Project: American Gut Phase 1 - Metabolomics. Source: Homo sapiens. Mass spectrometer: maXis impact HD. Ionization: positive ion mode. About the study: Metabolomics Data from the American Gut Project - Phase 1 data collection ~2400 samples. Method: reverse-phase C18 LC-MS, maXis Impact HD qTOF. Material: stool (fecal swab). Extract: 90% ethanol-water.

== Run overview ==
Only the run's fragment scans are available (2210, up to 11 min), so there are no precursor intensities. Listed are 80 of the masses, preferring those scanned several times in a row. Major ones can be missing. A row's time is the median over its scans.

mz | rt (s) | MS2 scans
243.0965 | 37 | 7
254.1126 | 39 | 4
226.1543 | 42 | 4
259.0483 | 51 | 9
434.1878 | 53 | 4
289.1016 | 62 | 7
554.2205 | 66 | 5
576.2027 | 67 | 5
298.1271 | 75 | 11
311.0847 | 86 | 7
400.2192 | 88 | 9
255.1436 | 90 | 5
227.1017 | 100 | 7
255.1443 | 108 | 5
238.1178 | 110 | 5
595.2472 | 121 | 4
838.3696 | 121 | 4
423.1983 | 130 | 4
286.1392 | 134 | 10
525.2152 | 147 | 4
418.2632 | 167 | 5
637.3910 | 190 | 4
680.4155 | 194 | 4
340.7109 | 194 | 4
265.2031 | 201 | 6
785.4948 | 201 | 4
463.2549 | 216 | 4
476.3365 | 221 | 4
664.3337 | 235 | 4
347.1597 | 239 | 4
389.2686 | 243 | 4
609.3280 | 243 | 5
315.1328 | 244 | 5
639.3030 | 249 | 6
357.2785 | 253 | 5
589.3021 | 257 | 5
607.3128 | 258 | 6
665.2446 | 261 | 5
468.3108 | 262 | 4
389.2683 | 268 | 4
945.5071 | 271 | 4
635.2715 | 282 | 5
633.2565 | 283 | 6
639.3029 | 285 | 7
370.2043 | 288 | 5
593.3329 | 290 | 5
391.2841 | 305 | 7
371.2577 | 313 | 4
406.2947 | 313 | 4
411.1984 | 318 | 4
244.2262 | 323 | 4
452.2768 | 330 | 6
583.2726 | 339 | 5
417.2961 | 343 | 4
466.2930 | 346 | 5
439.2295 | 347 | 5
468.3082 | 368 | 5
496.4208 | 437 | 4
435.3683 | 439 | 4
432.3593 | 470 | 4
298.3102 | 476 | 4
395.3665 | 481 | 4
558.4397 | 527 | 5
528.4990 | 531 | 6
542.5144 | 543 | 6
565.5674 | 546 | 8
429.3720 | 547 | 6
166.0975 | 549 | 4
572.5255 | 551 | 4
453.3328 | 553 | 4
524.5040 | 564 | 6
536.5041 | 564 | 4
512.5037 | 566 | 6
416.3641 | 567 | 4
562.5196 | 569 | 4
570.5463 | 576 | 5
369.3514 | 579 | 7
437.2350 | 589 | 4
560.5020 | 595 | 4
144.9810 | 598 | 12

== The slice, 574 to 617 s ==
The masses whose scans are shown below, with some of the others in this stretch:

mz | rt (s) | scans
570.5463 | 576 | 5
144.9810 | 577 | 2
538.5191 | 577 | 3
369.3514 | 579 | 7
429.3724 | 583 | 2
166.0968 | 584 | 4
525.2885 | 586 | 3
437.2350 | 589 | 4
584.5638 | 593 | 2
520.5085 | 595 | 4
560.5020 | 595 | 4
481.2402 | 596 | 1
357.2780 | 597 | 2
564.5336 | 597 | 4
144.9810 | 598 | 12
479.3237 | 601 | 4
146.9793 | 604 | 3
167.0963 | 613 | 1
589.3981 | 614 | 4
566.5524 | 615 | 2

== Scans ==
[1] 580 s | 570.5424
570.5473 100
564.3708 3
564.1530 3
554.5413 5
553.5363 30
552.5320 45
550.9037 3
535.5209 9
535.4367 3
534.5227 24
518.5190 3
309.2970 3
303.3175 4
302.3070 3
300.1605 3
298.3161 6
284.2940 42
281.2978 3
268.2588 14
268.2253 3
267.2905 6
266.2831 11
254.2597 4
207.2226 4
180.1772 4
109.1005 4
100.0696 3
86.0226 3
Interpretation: Losses from the precursor: H2O to 552.5320. Ranked ion formulas (unconfirmed): C35H72NO4+, score 0.91. Top candidate: [M+H]+ of C35H71NO4. Assuming C35H72NO4+: assigned product ions: 552.5320 C35H70NO3+, 534.5227 C35H68NO2+, 284.2940 C18H38NO+, 268.2253 C16H30NO2+, 266.2831 C18H36N+, 109.1005 C8H13+, 86.0226 C3H4NO2+.

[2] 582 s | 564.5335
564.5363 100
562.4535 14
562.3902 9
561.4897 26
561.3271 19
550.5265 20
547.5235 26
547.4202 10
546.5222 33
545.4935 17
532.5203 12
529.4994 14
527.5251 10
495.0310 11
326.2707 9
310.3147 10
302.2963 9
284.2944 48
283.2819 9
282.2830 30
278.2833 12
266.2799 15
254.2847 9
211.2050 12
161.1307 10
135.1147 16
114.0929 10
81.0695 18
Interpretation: Losses from the precursor: H2O to 546.5222. Low-mass fragments fit 81.0695 C6H9+.

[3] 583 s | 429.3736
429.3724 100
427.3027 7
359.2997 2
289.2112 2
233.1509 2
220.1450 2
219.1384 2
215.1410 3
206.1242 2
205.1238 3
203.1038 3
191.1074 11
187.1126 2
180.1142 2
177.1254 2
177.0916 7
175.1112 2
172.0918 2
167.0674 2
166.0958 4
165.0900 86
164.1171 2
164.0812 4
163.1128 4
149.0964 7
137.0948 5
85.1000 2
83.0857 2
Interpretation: The ion is C29H49O2+. A better scan would help confirm this.
Peaks: 137.0948 C9H13O+ | 165.0900 C10H13O2+ | 429.3724 C29H49O2+ (precursor)

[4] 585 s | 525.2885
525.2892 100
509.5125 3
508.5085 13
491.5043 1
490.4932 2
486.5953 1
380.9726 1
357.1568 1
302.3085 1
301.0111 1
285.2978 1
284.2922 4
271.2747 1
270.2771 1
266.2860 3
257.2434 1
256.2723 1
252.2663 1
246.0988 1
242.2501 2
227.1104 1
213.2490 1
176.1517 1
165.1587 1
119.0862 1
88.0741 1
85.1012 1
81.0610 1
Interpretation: Low-mass fragments fit 88.0741 C4H10NO+, 85.1012 C6H13+.

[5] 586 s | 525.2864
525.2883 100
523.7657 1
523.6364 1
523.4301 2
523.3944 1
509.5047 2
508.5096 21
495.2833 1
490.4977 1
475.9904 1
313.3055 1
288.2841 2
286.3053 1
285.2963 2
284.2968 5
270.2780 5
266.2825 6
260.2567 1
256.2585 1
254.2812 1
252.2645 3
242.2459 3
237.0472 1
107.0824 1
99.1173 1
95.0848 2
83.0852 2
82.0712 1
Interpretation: Low-mass fragments fit 95.0848 C7H11+, 83.0852 C6H11+.

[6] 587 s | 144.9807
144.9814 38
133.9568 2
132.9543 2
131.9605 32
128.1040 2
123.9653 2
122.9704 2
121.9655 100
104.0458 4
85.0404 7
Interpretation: Likely inorganic or metal-containing ion.

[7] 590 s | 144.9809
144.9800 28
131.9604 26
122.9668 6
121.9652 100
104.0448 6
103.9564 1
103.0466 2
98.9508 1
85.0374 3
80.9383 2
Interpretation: Likely inorganic or metal-containing ion.

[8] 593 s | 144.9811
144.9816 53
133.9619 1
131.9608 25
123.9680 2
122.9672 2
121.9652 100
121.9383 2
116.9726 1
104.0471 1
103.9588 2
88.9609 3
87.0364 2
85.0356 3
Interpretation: Likely inorganic or metal-containing ion.

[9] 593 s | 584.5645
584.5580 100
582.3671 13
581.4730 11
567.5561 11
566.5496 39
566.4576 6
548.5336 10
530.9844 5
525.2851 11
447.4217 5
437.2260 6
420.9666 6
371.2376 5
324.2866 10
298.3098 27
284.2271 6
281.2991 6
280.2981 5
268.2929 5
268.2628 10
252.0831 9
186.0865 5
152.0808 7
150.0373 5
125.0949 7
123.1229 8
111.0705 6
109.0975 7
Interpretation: Tentative composition C36H74NO4+. A better scan would help confirm this.

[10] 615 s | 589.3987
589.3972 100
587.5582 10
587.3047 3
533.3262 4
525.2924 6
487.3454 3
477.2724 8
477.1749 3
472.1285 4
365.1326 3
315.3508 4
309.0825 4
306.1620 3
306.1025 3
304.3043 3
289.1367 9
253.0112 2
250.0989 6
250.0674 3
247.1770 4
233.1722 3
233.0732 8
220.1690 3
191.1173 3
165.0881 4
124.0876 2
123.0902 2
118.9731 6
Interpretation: Tentative composition C33H57N4OS2+.
Peaks: 118.9731 C2H3N2S2+ | 123.0902 C7H11N2+ | 165.0881 C8H11N3O+• | 191.1173 C11H15N2O+ | 220.1690 C14H22NO+ | 233.0732 C12H13N2OS+ | 247.1770 C15H23N2O+ | 250.0674 C16H12NS+ | 250.0989 C12H16N3OS+ | 253.0112 C15H9S2+ | 306.1620 C16H24N3OS+ | 309.0825 C13H17N4OS2+ | 589.3972 C33H57N4OS2+ (precursor)

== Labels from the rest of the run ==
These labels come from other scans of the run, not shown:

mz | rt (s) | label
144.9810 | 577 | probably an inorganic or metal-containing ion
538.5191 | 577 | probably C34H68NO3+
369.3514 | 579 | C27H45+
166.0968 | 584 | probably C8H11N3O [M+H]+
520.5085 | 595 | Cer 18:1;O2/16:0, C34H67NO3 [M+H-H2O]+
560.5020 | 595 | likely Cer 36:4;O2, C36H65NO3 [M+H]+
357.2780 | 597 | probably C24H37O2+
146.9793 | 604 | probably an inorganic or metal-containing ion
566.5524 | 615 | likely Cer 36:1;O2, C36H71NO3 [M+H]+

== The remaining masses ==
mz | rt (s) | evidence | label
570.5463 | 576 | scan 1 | not assigned
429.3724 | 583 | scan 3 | probably C29H49O2+
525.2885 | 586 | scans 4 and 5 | not assigned
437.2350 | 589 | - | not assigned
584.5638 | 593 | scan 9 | tentatively C36H74NO4+
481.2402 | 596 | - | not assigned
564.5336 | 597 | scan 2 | not assigned
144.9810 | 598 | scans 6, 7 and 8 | probably an inorganic or metal-containing ion
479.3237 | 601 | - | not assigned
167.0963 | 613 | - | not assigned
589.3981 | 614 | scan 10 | tentatively C33H57N4OS2+